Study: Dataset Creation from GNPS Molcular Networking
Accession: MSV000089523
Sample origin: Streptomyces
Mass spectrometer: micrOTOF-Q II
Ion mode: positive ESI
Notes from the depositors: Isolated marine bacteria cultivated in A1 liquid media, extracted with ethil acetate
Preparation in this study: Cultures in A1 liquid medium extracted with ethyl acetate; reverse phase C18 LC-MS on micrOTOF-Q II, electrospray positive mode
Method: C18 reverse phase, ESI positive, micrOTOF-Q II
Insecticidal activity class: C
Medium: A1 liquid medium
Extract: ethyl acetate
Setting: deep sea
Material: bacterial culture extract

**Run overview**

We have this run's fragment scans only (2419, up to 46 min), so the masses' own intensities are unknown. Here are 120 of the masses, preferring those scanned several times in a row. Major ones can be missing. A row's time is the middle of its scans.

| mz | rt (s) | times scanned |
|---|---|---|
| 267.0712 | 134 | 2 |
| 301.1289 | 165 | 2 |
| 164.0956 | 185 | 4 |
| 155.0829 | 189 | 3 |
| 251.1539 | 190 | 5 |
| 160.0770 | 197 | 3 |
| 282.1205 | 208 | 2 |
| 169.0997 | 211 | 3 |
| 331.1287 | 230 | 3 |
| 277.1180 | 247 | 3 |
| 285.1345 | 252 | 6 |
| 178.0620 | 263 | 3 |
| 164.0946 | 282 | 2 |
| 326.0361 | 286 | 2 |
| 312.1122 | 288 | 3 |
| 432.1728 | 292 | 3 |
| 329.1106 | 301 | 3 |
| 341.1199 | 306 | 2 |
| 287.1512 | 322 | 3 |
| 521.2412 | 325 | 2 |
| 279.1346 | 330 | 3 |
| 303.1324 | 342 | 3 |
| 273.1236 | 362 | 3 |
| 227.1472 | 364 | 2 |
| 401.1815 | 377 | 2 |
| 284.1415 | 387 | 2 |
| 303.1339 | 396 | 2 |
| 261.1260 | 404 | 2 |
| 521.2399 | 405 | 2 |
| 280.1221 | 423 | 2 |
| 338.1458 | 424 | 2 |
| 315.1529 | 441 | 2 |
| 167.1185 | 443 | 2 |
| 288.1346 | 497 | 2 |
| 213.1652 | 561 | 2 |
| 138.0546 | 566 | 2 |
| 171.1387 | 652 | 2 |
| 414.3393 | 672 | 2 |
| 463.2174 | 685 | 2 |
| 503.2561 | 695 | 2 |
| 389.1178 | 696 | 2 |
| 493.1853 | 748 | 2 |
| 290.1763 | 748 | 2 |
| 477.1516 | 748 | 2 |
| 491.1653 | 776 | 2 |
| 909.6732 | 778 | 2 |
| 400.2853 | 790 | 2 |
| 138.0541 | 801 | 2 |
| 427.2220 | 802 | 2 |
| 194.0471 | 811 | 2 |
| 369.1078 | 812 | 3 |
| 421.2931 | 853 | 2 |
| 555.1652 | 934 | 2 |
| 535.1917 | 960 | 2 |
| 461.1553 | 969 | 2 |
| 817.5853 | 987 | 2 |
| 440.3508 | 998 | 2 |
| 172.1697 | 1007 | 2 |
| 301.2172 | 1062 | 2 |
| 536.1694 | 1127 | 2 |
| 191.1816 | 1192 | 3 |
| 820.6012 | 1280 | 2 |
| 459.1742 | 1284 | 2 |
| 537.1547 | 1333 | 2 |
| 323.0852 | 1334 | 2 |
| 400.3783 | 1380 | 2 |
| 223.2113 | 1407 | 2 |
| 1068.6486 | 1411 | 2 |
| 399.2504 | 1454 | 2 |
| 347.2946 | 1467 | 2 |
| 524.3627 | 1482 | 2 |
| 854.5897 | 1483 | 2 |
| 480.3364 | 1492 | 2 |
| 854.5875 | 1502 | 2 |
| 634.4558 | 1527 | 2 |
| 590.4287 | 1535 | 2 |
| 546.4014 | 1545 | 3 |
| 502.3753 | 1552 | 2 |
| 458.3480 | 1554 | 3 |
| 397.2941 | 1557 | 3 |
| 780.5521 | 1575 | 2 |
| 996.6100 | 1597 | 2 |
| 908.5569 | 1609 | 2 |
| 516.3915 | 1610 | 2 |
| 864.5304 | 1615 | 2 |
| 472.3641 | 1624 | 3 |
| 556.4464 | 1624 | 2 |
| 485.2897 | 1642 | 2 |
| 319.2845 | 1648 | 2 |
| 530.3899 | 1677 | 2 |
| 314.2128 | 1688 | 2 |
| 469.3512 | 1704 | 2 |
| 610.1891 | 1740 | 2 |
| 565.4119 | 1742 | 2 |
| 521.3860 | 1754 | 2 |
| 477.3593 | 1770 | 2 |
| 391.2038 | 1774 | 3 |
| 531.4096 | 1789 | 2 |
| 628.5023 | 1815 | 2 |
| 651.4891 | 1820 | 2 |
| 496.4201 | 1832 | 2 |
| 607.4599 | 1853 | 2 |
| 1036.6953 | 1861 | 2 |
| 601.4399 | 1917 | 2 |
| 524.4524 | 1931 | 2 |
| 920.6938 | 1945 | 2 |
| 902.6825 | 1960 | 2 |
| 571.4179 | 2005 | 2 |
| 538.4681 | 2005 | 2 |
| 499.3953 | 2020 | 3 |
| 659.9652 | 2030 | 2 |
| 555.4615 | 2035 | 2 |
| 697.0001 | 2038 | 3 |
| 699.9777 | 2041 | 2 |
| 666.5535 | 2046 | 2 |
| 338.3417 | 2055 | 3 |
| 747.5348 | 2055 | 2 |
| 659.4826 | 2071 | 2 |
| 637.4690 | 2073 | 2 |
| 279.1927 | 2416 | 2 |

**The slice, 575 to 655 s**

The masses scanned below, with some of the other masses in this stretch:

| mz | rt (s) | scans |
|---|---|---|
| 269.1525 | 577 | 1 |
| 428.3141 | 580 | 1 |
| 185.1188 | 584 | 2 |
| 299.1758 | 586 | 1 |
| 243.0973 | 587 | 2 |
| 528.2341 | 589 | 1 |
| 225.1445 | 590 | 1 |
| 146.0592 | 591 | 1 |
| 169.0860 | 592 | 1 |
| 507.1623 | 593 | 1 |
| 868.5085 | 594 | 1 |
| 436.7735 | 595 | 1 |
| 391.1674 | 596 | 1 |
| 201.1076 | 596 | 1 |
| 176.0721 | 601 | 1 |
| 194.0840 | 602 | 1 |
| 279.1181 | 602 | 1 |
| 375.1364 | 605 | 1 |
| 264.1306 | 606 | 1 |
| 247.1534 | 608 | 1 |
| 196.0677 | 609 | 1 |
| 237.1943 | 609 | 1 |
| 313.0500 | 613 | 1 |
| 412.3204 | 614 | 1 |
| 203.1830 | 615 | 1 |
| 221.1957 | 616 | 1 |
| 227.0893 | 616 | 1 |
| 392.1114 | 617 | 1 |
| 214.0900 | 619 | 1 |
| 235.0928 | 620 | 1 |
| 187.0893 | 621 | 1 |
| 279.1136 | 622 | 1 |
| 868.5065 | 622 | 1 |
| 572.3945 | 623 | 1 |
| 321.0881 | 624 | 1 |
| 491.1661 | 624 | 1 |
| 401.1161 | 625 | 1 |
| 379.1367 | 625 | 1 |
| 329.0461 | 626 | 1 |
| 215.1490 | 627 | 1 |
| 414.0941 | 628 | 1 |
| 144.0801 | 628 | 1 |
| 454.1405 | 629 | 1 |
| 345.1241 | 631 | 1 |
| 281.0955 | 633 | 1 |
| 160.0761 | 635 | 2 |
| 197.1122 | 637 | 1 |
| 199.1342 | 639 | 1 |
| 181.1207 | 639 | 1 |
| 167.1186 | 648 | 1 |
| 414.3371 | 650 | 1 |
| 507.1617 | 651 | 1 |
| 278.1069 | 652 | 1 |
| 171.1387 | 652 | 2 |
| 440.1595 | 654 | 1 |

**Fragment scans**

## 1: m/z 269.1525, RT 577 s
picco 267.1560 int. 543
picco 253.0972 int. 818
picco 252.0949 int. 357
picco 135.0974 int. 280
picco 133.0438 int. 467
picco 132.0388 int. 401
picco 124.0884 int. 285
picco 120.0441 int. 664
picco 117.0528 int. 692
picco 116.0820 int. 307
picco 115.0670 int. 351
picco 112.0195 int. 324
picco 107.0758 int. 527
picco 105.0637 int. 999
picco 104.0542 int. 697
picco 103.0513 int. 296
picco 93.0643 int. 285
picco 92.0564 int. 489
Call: By mass alone: 105.0637 C3H9N2O2+.

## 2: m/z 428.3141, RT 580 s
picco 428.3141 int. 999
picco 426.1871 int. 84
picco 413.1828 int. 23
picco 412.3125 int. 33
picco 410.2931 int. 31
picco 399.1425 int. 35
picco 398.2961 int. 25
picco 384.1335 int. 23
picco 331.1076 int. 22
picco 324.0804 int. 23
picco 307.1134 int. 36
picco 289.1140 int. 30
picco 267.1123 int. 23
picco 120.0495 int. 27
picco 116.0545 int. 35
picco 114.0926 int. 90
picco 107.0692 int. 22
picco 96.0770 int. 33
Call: By mass alone: 114.0926 C6H12NO+, 107.0692 C4H11O3+.

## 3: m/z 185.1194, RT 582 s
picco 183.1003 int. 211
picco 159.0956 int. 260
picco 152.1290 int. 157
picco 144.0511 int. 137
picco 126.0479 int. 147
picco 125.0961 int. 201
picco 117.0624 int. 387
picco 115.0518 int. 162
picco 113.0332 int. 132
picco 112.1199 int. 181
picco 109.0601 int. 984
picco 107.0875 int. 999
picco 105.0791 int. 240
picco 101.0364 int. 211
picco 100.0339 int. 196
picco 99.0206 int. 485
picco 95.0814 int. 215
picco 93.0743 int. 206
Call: Best ion formula, uncertain: C10H17O3+. The call may need more than this one scan. Much of the strong signal is not assigned to this ion.

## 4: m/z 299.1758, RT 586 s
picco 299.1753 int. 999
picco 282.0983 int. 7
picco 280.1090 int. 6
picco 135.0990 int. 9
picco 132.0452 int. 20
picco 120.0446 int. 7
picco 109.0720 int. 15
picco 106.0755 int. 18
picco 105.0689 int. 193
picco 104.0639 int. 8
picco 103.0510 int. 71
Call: Best ion formula, uncertain: C18H23N2O2+. Confidence 0.57.
Assigned peaks:
- 299.1753: C18H23N2O2+ (precursor)
- 132.0452: C8H6NO+ (C10H17NO lost)
- 105.0689: C8H9+ (C10H14N2O2 lost)
- 103.0510: C3H7N2O2+ (C15H16 lost)

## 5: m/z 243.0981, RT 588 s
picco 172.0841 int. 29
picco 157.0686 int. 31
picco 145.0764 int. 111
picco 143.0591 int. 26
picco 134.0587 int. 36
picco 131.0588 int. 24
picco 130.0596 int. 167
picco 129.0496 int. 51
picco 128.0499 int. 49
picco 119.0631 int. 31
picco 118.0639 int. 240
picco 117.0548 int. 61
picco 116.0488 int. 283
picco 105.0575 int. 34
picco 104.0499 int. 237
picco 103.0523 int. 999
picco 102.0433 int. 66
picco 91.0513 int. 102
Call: Tentative formulas, best first: C10H15N2O5+ 0.44.

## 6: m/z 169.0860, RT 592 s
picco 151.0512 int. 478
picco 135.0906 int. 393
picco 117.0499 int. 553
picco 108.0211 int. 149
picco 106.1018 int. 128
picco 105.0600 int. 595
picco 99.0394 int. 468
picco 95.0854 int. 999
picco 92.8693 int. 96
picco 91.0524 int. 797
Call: C9H13O3+; most likely C9H12O3 as [M+H]+. No structure assigned. Much of the strong signal is not assigned to this ion.

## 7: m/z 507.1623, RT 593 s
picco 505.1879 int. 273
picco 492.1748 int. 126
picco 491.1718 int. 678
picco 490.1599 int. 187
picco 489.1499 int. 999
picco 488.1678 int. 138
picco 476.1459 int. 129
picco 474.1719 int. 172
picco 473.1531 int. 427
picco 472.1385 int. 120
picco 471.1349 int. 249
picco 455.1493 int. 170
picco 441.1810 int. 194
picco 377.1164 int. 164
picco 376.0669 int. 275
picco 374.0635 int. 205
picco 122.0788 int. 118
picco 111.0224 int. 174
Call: Best ion formula, uncertain: C26H28NaO9+.

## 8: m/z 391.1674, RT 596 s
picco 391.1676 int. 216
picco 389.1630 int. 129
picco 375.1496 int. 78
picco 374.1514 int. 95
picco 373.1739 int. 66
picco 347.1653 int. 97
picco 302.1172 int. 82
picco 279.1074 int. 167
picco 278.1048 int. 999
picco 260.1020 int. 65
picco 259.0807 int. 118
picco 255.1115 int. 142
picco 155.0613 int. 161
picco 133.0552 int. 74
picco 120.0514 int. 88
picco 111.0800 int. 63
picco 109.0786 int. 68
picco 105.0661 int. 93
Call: Tentative formulas, best first: C20H27N2O4S+ 0.09.

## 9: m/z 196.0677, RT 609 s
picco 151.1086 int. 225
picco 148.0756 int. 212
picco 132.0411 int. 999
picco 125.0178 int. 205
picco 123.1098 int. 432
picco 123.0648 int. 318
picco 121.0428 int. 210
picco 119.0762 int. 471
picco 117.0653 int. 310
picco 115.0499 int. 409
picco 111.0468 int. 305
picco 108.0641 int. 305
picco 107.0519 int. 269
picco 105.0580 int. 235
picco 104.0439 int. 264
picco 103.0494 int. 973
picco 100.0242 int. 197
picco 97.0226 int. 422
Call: Unassigned.

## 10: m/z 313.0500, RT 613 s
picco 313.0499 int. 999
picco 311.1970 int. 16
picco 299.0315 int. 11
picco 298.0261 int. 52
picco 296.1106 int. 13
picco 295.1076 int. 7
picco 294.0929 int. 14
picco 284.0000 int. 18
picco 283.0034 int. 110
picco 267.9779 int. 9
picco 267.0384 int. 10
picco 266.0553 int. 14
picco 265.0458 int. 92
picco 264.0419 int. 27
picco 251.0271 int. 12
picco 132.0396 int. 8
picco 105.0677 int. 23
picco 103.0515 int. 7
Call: Losses from the precursor: CH4S to 265.0458. Tentative formulas, best first: C12H13N2O6S+ 0.34.

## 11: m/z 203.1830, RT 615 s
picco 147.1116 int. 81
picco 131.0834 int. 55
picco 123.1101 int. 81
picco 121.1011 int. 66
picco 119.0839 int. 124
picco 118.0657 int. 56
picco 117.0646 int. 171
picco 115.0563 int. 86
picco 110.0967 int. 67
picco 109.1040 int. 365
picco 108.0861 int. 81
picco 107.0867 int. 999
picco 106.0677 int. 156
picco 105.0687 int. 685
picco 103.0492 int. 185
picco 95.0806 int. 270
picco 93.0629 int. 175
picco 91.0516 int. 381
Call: By mass alone: 107.0867 C8H11+.

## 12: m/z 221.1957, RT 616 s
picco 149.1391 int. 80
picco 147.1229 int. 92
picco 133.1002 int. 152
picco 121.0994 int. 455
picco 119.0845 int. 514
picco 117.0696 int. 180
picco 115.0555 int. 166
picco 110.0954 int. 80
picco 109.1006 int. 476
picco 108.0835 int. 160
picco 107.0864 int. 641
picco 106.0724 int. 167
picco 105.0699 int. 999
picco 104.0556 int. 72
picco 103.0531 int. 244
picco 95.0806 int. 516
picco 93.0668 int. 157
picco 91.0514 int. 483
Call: By mass alone: 149.1391 C5H17N4O+, 147.1229 C5H15N4O+.

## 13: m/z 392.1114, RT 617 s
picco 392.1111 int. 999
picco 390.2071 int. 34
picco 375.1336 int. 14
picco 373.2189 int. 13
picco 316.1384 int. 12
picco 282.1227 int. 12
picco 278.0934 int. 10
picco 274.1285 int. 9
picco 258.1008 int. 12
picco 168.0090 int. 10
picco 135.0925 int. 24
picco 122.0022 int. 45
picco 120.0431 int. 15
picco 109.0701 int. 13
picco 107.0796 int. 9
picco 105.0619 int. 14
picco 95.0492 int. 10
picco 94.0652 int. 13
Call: By mass alone: 107.0796 C3H11N2O2+, 94.0652 C6H8N+.

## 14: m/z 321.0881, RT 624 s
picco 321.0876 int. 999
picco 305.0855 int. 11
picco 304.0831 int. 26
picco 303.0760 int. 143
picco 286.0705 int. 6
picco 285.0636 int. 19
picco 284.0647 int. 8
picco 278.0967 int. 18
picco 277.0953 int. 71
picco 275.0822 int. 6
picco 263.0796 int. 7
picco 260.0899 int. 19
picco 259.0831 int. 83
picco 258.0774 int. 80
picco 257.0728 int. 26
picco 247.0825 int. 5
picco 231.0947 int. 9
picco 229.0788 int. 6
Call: C18H13N2O4+; most likely C18H12N2O4 as [M+H]+. No structure assigned. Confidence 0.94.
Assigned peaks:
- 321.0876: C18H13N2O4+ (precursor)
- 303.0760: C18H11N2O3+ (H2O lost)
- 277.0953: C17H13N2O2+ (CO2 lost)
- 263.0796: C16H11N2O2+ (C2H2O2 lost)
- 257.0728: C17H9N2O+ (CH2O2 + H2O lost)

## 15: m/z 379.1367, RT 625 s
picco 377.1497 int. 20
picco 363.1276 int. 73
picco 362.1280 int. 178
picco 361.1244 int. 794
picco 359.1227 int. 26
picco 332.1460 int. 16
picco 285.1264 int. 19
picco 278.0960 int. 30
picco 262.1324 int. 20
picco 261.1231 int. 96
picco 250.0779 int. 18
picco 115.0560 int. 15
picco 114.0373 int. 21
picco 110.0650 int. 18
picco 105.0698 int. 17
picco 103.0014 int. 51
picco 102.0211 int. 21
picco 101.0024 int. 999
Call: Losses from the precursor: H2O to 361.1244. By mass alone: 103.0014 C3H3O4+.

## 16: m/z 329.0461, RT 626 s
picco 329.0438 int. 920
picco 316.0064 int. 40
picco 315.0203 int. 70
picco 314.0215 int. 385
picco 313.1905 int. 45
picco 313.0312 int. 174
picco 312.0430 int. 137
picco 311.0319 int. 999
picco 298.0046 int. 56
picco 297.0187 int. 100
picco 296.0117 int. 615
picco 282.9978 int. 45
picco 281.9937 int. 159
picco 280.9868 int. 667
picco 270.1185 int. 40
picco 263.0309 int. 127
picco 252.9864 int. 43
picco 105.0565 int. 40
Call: Best ion formula, uncertain: C14H15Cl2N2O3+. Confidence 0.59.
Assigned peaks:
- 329.0438: C14H15Cl2N2O3+ (precursor)
- 311.0319: C14H13Cl2N2O2+ (H2O lost)
- 298.0046: C13H10Cl2NO3+ (CH5N lost)
- 297.0187: C13H11Cl2N2O2+ (CH4O lost)
- 280.9868: C12H7Cl2N2O2+
- 263.0309: C10H13Cl2N2O2+ (C4H2O lost)

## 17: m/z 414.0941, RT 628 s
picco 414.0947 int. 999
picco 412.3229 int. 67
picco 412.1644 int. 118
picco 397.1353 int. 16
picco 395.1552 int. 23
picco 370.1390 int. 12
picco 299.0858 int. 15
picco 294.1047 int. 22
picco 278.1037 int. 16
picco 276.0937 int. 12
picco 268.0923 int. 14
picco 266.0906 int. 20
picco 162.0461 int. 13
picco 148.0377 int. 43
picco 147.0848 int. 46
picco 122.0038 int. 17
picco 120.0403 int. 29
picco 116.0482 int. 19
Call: Unassigned.

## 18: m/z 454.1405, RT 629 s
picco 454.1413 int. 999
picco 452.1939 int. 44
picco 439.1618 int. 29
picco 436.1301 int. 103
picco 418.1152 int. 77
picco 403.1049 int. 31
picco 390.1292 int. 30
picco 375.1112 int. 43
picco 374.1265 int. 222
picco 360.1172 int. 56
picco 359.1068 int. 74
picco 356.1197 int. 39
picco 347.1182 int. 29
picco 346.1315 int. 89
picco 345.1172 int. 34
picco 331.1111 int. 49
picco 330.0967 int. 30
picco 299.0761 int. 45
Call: Losses from the precursor: H2O to 436.1301, 2 H2O to 418.1152. Tentative formulas, best first: C26H20N3O5+ 0.40.

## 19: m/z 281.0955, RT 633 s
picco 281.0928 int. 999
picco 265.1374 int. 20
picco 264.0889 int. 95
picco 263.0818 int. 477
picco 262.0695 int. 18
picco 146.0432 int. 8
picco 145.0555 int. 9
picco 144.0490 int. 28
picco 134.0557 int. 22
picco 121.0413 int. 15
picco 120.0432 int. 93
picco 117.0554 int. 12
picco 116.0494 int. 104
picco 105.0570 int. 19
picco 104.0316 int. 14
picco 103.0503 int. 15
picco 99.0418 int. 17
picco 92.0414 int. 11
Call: Best ion formula, uncertain: C16H13N2O3+. Confidence 0.63.
Assigned peaks:
- 281.0928: C16H13N2O3+ (precursor)
- 263.0818: C16H11N2O2+ (H2O lost)
- 120.0432: C7H6NO+ (C9H7NO2 lost)
- 116.0494: C8H6N+ (C8H7NO3 lost)

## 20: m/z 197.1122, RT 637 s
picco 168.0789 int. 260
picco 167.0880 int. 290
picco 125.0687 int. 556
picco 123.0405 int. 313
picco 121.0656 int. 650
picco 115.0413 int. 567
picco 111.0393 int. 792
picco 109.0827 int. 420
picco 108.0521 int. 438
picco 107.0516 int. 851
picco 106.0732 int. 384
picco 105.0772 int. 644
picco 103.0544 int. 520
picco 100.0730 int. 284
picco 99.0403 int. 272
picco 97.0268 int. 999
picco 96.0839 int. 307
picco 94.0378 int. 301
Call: No annotation.

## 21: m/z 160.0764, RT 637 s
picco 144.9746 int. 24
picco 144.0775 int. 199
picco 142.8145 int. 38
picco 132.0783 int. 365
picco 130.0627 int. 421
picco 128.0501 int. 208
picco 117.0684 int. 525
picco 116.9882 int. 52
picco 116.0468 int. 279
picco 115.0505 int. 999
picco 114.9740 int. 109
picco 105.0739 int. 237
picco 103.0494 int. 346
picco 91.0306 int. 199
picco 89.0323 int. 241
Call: C10H10NO+; most likely C10H9NO as [M+H]+. No structure assigned. Much of the strong signal is not assigned to this ion.

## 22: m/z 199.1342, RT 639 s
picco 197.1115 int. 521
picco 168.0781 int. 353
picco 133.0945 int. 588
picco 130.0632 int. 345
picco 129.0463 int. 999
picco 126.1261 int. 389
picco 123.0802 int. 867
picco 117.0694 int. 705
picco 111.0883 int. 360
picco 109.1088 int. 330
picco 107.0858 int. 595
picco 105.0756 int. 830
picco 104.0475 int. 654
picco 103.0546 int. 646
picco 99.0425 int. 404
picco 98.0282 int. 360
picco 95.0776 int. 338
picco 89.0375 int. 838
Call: By mass alone: 107.0858 C8H11+.

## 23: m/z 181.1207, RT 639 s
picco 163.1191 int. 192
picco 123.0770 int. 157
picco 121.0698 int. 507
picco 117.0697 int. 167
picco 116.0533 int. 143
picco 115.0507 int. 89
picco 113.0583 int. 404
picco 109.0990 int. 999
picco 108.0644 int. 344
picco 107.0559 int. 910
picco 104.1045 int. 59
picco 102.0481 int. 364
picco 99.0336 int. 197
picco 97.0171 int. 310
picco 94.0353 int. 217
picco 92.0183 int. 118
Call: Losses from the precursor: C5H8 to 113.0583.

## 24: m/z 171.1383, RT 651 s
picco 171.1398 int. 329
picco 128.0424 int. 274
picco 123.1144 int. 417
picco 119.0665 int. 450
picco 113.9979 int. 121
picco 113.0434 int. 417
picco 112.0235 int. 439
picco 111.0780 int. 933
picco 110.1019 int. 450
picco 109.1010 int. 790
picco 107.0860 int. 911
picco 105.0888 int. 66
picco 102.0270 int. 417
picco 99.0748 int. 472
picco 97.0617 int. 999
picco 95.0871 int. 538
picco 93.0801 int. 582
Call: Best ion formula, uncertain: C10H19O2+. Much of the strong signal is not assigned to this ion.

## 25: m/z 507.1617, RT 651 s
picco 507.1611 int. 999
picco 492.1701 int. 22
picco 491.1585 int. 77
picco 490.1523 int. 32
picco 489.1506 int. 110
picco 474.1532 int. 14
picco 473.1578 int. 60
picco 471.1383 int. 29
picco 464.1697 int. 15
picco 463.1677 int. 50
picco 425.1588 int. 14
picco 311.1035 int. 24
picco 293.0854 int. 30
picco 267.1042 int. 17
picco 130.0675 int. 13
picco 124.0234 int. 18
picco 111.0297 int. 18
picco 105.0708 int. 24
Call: Losses from the precursor: H2O to 489.1506, 2 H2O to 471.1383, CO2 to 463.1677. Tentative formulas, best first: C23H26F2N4O5P+ 0.13.

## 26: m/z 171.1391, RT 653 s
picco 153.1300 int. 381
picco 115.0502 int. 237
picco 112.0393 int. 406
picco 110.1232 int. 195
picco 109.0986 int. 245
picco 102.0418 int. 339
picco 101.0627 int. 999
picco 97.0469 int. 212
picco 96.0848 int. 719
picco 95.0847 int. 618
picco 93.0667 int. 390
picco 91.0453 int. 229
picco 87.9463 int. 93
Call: Best ion formula, uncertain: C10H19O2+. A better scan would help confirm this. Much of the strong signal is not assigned to this ion.

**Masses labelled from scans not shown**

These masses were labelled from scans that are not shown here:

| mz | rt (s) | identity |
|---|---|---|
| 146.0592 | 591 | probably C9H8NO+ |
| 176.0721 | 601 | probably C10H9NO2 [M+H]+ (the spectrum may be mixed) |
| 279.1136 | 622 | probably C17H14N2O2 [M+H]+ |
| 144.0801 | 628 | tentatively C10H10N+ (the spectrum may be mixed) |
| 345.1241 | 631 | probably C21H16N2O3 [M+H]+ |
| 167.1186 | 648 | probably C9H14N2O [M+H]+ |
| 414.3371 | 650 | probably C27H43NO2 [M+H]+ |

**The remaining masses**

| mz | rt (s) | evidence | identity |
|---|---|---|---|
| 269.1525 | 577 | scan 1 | unlabelled |
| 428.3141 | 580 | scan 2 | unlabelled |
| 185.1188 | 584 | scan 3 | tentatively C10H17O3+ (the spectrum may be mixed) |
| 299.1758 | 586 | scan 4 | tentatively C18H23N2O2+ |
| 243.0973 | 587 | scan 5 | unlabelled |
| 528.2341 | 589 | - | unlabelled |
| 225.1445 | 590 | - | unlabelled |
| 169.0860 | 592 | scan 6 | probably C9H12O3 [M+H]+ (the spectrum may be mixed) |
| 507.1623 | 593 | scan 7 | tentatively C26H28NaO9+ |
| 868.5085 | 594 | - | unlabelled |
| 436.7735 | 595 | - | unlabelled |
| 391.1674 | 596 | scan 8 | unlabelled |
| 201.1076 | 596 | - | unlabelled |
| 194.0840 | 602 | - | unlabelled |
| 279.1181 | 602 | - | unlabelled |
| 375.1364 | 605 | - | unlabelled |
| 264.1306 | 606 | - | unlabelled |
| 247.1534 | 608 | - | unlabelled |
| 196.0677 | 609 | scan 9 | unlabelled |
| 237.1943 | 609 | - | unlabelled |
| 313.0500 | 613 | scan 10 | unlabelled |
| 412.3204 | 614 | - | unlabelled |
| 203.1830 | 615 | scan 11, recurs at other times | unlabelled (perhaps background, or a peak's tail) |
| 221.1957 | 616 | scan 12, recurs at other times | unlabelled (perhaps background, or a peak's tail) |
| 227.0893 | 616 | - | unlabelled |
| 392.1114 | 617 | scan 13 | unlabelled |
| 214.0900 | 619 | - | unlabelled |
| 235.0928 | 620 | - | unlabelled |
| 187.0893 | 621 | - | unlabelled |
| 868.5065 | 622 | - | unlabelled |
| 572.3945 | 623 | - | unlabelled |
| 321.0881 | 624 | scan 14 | probably C18H12N2O4 [M+H]+ |
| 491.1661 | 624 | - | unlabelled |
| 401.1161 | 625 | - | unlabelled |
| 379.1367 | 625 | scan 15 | unlabelled |
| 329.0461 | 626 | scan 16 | tentatively C14H15Cl2N2O3+ |
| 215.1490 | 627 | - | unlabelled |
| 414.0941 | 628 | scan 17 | unlabelled |
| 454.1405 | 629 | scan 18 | unlabelled |
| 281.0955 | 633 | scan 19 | tentatively C16H13N2O3+ |
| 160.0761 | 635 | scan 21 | probably C10H9NO [M+H]+ (the spectrum may be mixed) |
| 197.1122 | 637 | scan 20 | unlabelled |
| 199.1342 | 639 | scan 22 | unlabelled |
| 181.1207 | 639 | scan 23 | unlabelled |
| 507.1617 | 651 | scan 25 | unlabelled |
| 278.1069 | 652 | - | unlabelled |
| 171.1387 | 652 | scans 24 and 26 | tentatively C10H19O2+ (the spectrum may be mixed) |
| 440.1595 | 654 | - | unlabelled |